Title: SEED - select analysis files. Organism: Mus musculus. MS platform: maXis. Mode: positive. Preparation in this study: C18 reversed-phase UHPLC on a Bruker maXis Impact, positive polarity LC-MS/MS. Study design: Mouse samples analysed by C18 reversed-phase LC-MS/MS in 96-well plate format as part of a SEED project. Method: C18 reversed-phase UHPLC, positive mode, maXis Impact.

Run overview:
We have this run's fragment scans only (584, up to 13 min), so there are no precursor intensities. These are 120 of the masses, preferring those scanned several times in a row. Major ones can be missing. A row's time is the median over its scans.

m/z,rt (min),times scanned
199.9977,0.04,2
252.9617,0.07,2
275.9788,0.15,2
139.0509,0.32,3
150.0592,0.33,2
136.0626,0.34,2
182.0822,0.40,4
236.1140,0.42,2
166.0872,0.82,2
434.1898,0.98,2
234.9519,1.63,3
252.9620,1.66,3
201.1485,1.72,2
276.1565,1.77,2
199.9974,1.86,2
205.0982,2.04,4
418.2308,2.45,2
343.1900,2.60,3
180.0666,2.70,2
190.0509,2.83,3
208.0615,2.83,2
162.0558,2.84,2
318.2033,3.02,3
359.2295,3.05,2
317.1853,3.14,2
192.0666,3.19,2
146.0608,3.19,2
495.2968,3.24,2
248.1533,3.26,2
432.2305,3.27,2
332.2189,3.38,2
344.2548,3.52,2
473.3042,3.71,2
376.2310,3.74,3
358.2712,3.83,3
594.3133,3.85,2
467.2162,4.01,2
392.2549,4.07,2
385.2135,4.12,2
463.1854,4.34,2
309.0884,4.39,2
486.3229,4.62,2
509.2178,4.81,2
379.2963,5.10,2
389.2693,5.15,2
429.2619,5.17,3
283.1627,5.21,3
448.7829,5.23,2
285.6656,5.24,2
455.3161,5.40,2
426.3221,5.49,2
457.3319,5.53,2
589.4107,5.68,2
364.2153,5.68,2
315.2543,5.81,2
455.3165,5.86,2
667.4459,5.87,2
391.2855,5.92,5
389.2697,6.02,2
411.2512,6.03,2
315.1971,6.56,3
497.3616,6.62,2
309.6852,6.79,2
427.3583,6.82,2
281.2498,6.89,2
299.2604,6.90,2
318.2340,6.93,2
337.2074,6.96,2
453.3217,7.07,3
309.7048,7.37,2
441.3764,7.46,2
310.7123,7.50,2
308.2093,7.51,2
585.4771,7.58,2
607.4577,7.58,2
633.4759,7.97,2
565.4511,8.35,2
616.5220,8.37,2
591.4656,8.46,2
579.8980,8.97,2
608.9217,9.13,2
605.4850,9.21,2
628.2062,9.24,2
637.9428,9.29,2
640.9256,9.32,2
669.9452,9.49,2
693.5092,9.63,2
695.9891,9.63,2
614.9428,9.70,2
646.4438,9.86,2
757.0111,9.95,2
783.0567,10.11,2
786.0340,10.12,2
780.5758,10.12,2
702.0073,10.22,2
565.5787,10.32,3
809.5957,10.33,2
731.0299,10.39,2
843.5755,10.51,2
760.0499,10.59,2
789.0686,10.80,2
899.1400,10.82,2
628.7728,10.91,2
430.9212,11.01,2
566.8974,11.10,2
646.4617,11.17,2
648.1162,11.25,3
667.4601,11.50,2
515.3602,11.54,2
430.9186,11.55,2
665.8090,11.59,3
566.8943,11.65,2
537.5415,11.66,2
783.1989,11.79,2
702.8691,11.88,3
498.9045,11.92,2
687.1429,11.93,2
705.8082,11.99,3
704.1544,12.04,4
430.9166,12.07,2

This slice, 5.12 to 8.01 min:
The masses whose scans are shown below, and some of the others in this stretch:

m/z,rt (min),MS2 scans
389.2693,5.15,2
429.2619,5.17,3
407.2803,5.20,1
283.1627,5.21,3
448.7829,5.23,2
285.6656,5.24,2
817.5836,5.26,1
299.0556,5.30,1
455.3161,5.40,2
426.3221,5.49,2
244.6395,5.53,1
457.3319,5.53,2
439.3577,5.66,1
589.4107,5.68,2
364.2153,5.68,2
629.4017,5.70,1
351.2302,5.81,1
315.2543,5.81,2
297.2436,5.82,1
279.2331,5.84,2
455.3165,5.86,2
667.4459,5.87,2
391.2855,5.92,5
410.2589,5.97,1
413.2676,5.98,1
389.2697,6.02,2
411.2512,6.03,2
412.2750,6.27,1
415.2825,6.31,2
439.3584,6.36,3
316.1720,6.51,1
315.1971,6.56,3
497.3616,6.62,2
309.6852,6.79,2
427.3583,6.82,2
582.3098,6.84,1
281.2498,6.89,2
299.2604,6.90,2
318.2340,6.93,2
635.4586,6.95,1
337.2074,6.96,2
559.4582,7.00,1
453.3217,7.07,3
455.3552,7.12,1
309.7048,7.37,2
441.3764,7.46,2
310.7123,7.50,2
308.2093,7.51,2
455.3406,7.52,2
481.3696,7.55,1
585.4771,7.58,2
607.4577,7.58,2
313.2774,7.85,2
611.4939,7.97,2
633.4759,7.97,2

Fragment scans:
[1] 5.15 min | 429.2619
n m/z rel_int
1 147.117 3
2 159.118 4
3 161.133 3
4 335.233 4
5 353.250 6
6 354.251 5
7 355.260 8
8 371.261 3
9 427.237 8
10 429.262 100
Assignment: Ion formula probably C24H38NaO5+.
Annotated peaks:
- 147.117 C11H15+
- 159.118 C12H15+
- 161.133 C12H17+
- 353.250 C24H33O2+
- 355.260 C22H36NaO2+ (loss of C2H2O3)
- 371.261 C24H35O3+
- 429.262 C24H38NaO5+ precursor

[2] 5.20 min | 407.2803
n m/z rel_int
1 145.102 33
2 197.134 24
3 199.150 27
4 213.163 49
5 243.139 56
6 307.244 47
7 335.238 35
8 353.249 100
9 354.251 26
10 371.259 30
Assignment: C24H38O5, [M+H]+: 3-alpha-7-beta-12-keto or an isomer (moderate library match). CC(CCC(=O)O)C1CCC2C3C(O)CC4CC(O)CCC4(C)C3CC(=O)C12C. (Lipids and lipid-like molecules / Steroids and steroid derivatives).
Annotated peaks:
- 145.102 C11H13+
- 197.134 C15H17+
- 199.150 C15H19+
- 213.163 C16H21+
- 307.244 C23H31+
- 335.238 C24H31O+
- 353.249 C24H33O2+ (loss of 3 H2O)
- 371.259 C24H35O3+ (loss of 2 H2O)

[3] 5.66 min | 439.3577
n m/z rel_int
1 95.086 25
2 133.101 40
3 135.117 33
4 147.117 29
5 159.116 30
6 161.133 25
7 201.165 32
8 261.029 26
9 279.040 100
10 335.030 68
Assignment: Composition C30H47O2+; not identified further.
Annotated peaks:
- 95.086 C7H11+
- 133.101 C10H13+
- 135.117 C10H15+
- 147.117 C11H15+
- 161.133 C12H17+
- 201.165 C15H21+

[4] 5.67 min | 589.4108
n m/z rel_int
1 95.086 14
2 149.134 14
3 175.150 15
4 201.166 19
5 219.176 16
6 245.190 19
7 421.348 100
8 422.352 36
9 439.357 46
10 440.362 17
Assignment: Likely formula C35H56O7 ([M+H]+, ion C35H57O7+).
Annotated peaks:
- 95.086 C7H11+
- 149.134 C11H17+
- 175.150 C13H19+
- 201.166 C15H21+
- 219.176 C15H23O+
- 245.190 C17H25O+
- 421.348 C30H45O+
- 439.357 C30H47O2+

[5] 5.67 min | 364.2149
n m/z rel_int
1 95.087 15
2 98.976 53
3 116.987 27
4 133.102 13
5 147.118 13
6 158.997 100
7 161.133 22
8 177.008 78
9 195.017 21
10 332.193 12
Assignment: Losses from the precursor: C8H13NO5 to 161.133. Fragments with one fitting formula: 147.118 C11H15+, 133.102 C10H13+, 95.087 C7H11+. No formula scored well. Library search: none.

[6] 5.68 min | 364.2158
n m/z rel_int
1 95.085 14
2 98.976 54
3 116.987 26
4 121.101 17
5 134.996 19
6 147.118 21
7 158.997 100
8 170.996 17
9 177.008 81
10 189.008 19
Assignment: Fragments with one fitting formula: 147.118 C11H15+. No formula scored well. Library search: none.

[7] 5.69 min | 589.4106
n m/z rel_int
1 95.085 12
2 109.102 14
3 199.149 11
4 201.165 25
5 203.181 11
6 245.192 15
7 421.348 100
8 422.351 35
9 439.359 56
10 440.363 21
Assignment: Likely formula C35H56O7 ([M+H]+, ion C35H57O7+).
Annotated peaks:
- 95.085 C7H11+
- 109.102 C8H13+
- 199.149 C15H19+
- 201.165 C15H21+
- 203.181 C15H23+
- 245.192 C17H25O+
- 421.348 C30H45O+
- 439.359 C30H47O2+

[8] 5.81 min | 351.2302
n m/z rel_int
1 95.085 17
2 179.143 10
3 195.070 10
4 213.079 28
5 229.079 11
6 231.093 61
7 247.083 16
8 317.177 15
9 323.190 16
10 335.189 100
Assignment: Composition C24H31O2+; not identified further. May be an in-source fragment. Some main peaks are unassigned, so the spectrum may be mixed.

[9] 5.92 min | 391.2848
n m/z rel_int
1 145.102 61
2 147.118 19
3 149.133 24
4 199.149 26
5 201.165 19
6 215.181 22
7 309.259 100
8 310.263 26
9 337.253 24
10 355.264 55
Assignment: C24H38O4, seen as [M+H]+. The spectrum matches 12-Ketolithocholic acid, CC(CCC(=O)O)C1CCC2C3CCC4CC(O)CCC4(C)C3CC(=O)C12C (MSI level 2). Stereochemistry is not determined. (Steroids and steroid derivatives).
Annotated peaks:
- 145.102 C11H13+
- 147.118 C11H15+
- 149.133 C11H17+
- 199.149 C15H19+
- 201.165 C15H21+
- 215.181 C16H23+
- 309.259 C23H33+
- 337.253 C24H33O+ (loss of 3 H2O)
- 355.264 C24H35O2+ (loss of 2 H2O)

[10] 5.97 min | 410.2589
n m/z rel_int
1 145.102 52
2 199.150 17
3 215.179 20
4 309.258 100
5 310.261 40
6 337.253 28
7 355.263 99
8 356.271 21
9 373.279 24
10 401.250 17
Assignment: Fragments with one fitting formula: 145.102 C11H13+. No formula scored well. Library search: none.

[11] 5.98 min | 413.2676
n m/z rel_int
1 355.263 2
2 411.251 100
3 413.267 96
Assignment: Elutes with scan 9, and together they fit one molecule, C24H38O4, as [M+H]+ there and [M+Na]+ here. The ion is then C24H38NaO4+.

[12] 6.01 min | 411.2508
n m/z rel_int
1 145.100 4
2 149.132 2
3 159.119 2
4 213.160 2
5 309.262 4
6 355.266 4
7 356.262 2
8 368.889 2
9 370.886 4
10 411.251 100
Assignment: Composition C24H36NaO4+; not identified further. This scan alone may not settle the call.
Annotated peaks:
- 159.119 C12H15+
- 309.262 C23H33+
- 411.251 C24H36NaO4+ precursor
Ranked candidates for C24H36O4 [M+Na]+:
- 3,12-Diketocholanic acid, CC(CCC(=O)O)C1CCC2C3CCC4CC(=O)CCC4(C)C3CC(=O)C12C: 24%
- other: 76%

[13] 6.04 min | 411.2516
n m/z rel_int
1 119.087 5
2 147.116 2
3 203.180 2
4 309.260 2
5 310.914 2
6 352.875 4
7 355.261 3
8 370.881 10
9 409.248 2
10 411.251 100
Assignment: Ion formula probably C24H36NaO4+. This scan alone may not settle the call.

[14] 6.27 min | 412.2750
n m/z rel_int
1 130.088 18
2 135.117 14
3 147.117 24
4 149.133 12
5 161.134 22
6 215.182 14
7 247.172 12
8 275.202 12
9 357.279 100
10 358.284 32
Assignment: Fragments with one fitting formula: 161.134 C12H17+. No formula scored well. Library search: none.

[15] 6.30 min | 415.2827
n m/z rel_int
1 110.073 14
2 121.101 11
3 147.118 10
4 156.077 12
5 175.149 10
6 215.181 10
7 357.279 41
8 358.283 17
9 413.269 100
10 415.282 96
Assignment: Composition C24H40NaO4+; not identified further. Likely class: Steroids and steroid derivatives.
Annotated peaks:
- 147.118 C11H15+
- 175.149 C13H19+
- 215.181 C16H23+
- 415.282 C24H40NaO4+ precursor

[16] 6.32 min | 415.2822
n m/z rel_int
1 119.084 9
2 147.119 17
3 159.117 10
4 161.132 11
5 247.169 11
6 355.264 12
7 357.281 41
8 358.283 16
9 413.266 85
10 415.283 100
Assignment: Composition C24H40NaO4+; not identified further. Likely class: Steroids and steroid derivatives.
Annotated peaks:
- 159.117 C12H15+
- 415.283 C24H40NaO4+ precursor

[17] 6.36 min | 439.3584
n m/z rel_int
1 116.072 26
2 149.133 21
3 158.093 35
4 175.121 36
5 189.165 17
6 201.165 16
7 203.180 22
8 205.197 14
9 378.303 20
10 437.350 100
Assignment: Composition C30H47O2+; not identified further. Some main peaks are unassigned, so the spectrum may be mixed.

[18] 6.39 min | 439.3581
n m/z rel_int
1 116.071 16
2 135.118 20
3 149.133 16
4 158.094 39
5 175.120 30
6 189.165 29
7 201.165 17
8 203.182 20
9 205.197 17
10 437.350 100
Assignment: Composition C30H47O2+; not identified further. Some main peaks are unassigned, so the spectrum may be mixed.

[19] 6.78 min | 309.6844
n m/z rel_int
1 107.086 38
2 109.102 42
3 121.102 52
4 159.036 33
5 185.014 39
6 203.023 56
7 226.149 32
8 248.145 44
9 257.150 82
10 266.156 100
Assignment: Fragments with one fitting formula: 109.102 C8H13+, 107.086 C8H11+. No formula scored well. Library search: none.

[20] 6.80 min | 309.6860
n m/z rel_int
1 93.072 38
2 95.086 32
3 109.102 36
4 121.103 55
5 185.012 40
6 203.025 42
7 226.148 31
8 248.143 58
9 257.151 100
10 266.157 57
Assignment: Fragments with one fitting formula: 109.102 C8H13+, 95.086 C7H11+, 93.072 C7H9+. No formula scored well. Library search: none.

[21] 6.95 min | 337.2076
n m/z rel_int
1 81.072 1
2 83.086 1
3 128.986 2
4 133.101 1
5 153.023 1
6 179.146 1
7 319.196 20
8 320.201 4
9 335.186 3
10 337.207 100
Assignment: Losses from the precursor: H2O to 319.196. Fragments with one fitting formula: 83.086 C6H11+. No formula scored well. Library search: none.

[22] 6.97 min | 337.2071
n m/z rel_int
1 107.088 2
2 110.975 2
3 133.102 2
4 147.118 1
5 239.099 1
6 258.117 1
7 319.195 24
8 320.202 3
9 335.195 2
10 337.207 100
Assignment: Losses from the precursor: H2O to 319.195. Fragments with one fitting formula: 147.118 C11H15+, 133.102 C10H13+. No formula scored well. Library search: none.

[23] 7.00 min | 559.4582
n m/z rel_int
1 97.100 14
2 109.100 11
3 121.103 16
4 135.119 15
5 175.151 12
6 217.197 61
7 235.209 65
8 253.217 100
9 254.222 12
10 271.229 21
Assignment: Ion formula probably C32H63O7+.
Annotated peaks:
- 97.100 C7H13+
- 109.100 C8H13+
- 121.103 C9H13+
- 217.197 C16H25+
- 253.217 C16H29O2+
- 271.229 C16H31O3+
Ranked candidates for C32H62O7 [M+H]+:
- O=C(O)CCCCCCCCC(O)CCCCCCOC(=O)CCCCCCCCC(O)CCCCCCO: 7%
- O=C(O)CCCCCCCCC(CCCCCCO)OC(=O)CCCCCCCCC(O)CCCCCCO: 6%
- other: 87%

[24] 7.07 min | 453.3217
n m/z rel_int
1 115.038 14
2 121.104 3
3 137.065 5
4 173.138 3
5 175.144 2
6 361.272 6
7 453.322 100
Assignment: Ion formula probably C26H45O6+.
Annotated peaks:
- 115.038 C5H7O3+
- 361.272 C23H37O3+ (loss of C3H8O3)
- 453.322 C26H45O6+ precursor

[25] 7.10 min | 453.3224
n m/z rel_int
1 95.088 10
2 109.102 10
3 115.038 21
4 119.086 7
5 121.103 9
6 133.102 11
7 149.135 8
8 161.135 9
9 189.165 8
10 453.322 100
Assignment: Ion formula probably C24H46NaO6+. This scan alone may not settle the call.
Annotated peaks:
- 109.102 C8H13+
- 115.038 C3H8NaO3+
- 119.086 C9H11+
- 121.103 C9H13+
- 133.102 C10H13+
- 189.165 C14H21+
- 453.322 C24H46NaO6+ precursor

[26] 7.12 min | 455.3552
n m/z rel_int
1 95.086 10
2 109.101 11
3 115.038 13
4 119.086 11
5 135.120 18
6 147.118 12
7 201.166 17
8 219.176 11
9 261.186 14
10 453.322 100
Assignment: Ion formula probably C30H47O3+.

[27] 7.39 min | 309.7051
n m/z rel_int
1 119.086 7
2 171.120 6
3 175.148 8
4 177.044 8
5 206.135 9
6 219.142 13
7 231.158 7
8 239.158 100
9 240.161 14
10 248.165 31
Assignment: No formula scored well. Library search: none.

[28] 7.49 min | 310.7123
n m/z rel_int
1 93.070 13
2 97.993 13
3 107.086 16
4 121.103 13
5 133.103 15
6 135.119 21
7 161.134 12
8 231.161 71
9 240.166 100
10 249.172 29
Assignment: Fragments with one fitting formula: 107.086 C8H11+, 93.070 C7H9+. No formula scored well. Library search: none.

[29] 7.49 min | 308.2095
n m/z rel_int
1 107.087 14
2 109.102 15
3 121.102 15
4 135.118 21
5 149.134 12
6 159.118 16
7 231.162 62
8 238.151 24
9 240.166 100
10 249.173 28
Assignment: Fragments with one fitting formula: 159.118 C12H15+, 149.134 C11H17+, 135.118 C10H15+, 121.102 C9H13+, 109.102 C8H13+, 107.087 C8H11+. No formula scored well. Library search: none.

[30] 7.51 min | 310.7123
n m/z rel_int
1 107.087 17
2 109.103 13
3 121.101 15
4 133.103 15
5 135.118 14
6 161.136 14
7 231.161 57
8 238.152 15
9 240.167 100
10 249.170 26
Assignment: Fragments with one fitting formula: 109.103 C8H13+, 107.087 C8H11+. No formula scored well. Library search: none.

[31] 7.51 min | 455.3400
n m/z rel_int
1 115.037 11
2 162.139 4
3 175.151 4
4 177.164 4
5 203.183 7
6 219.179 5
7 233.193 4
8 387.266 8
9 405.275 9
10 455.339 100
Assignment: Composition C24H48NaO6+; not identified further. This scan alone may not settle the call.

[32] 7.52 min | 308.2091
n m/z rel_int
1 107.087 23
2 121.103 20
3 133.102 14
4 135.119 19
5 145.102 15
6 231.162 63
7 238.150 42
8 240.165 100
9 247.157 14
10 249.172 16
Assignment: Fragments with one fitting formula: 145.102 C11H13+, 133.102 C10H13+, 121.103 C9H13+, 107.087 C8H11+. No formula scored well. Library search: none.

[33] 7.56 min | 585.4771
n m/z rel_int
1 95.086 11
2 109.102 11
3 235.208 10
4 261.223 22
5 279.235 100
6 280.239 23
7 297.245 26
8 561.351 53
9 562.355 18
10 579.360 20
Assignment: Ion formula probably C34H65O7+.
Annotated peaks:
- 95.086 C7H11+
- 109.102 C8H13+
- 235.208 C16H27O+
- 261.223 C18H29O+
- 279.235 C18H31O2+
- 297.245 C18H33O3+

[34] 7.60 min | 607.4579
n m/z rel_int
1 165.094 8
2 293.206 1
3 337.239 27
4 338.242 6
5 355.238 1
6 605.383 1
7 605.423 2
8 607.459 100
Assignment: Ion formula probably C34H64NaO7+.

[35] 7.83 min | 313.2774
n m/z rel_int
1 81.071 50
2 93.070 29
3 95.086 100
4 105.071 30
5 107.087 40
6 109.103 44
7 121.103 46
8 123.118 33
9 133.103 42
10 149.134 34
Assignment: Likely formula C19H36O3 ([M+H]+, ion C19H37O3+).
Annotated peaks:
- 81.071 C6H9+
- 93.070 C7H9+
- 95.086 C7H11+
- 105.071 C8H9+
- 107.087 C8H11+
- 109.103 C8H13+
- 121.103 C9H13+
- 123.118 C9H15+
- 133.103 C10H13+
- 149.134 C11H17+

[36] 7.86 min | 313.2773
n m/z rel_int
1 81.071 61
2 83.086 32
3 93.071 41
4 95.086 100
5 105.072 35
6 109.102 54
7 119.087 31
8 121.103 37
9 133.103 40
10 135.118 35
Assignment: Ion formula probably C19H37O3+.
Annotated peaks:
- 81.071 C6H9+
- 83.086 C6H11+
- 93.071 C7H9+
- 95.086 C7H11+
- 105.072 C8H9+
- 109.102 C8H13+
- 119.087 C9H11+
- 121.103 C9H13+
- 133.103 C10H13+
- 135.118 C10H15+

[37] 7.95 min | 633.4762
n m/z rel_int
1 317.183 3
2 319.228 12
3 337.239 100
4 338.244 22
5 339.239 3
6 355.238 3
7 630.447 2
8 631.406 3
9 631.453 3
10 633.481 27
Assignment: Ion formula probably C36H66NaO7+. This scan alone may not settle the call.

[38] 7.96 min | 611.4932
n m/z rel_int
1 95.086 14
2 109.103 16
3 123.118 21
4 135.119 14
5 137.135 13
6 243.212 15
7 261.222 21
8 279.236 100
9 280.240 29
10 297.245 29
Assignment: Ion formula probably C36H67O7+. Another ion of the same compound would help confirm this.
Annotated peaks:
- 95.086 C7H11+
- 109.103 C8H13+
- 123.118 C9H15+
- 135.119 C10H15+
- 137.135 C10H17+
- 243.212 C18H27+
- 261.222 C18H29O+
- 297.245 C18H33O3+

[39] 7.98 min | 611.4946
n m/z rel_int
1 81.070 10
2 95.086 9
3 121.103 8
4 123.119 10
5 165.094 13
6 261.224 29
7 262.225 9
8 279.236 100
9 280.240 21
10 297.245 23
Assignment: Ion formula probably C36H67O7+. Another ion of the same compound would help confirm this. Some main peaks are unassigned, so the spectrum may be mixed.

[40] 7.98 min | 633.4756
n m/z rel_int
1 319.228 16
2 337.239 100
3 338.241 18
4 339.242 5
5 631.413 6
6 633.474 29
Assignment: Likely formula C36H66O7 ([M+Na]+, ion C36H66NaO7+).
Ranked candidates for C36H66O7 [M+Na]+:
- CCCCCC=CCC(O)C(O)CCCCCCCC(=O)OC(CCCCCCCC(=O)O)C(O)CC=CCCCCC (in silico): 6%
- CCCCCC=CCC(O)C(O)CCCCCCCC(=O)OC(CC=CCCCCC)C(O)CCCCCCCC(=O)O (in silico): 3%
- CCCCCCC(O)CC=CCCCCCCC(O)C(=O)OC(CCCCCCC=CCC(O)CCCCCC)C(=O)O (in silico): 3%
- other: 88%

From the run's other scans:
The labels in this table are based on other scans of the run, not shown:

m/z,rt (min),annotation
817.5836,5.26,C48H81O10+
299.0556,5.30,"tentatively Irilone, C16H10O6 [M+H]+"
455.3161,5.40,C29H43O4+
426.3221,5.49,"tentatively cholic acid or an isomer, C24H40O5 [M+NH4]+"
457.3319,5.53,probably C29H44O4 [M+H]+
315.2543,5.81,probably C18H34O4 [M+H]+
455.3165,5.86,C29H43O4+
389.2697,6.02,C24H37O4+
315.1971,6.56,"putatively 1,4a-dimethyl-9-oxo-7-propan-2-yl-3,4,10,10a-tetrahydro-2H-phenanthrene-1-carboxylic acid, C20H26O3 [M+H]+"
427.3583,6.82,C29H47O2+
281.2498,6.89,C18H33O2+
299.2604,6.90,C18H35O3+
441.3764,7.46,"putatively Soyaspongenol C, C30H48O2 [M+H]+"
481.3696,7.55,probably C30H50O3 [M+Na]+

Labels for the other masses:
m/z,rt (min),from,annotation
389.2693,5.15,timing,probably [M+H-H2O]+ of the molecule that gives 407.2803 (tentatively 3-alpha-7-beta-12-keto or an isomer)
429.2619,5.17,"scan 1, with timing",probably [M+Na]+ of the molecule that gives 407.2803 (tentatively 3-alpha-7-beta-12-keto or an isomer)
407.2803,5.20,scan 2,"tentatively 3-alpha-7-beta-12-keto or an isomer, C24H38O5 [M+H]+"
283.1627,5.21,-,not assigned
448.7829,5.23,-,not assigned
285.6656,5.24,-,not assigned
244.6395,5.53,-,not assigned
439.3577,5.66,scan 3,C30H47O2+
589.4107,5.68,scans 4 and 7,probably C35H56O7 [M+H]+
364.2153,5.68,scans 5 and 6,not assigned
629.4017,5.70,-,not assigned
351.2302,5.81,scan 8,probably C24H31O2+ (the spectrum may be mixed)
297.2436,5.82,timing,probably [M+H-H2O]+ of the molecule that gives 315.2543 (C18H34O4)
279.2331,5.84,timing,probably [M+H-2H2O]+ of the molecule that gives 315.2543 (C18H34O4)
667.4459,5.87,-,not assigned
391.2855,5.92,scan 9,"putatively 12-Ketolithocholic acid, C24H38O4 [M+H]+"
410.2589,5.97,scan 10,not assigned
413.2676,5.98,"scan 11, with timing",probably [M+Na]+ of the molecule that gives 391.2855 (putatively 12-Ketolithocholic acid)
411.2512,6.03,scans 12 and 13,probably C24H36NaO4+
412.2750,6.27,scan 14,not assigned
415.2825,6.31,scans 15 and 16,C24H40NaO4+
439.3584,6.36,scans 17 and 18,probably C30H47O2+ (the spectrum may be mixed)
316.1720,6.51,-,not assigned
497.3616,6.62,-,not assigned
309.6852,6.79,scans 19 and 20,not assigned
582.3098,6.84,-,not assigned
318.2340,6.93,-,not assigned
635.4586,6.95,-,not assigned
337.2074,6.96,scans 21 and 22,not assigned
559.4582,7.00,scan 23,tentatively C32H63O7+
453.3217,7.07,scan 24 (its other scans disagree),tentatively C26H45O6+
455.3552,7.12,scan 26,tentatively C30H47O3+
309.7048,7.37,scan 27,not assigned
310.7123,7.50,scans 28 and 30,not assigned
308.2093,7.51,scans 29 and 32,not assigned
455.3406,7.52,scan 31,probably C24H48NaO6+
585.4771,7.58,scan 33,tentatively C34H65O7+
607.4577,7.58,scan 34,tentatively C34H64NaO7+
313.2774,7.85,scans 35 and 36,probably C19H36O3 [M+H]+
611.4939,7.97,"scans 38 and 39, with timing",probably [M+H]+ of the molecule that gives 633.4759 (C36H66O7)
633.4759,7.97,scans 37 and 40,probably C36H66O7 [M+Na]+

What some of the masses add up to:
- At 5.20 min, 3 masses probably come from one molecule, tentatively 3-alpha-7-beta-12-keto or an isomer (C24H38O5): 407.2803 [M+H]+, 429.2619 [M+Na]+ and 389.2693 [M+H-H2O]+.
- At 5.81 min, 3 masses probably come from one molecule, C18H34O4: 315.2543 [M+H]+, 297.2436 [M+H-H2O]+ and 279.2331 [M+H-2H2O]+.
- At 5.92 min, 2 masses probably come from one molecule, putatively 12-Ketolithocholic acid (C24H38O4): 391.2855 [M+H]+ and 413.2676 [M+Na]+.
- At 7.97 min, 2 masses probably come from one molecule, C36H66O7: 633.4759 [M+Na]+ and 611.4939 [M+H]+.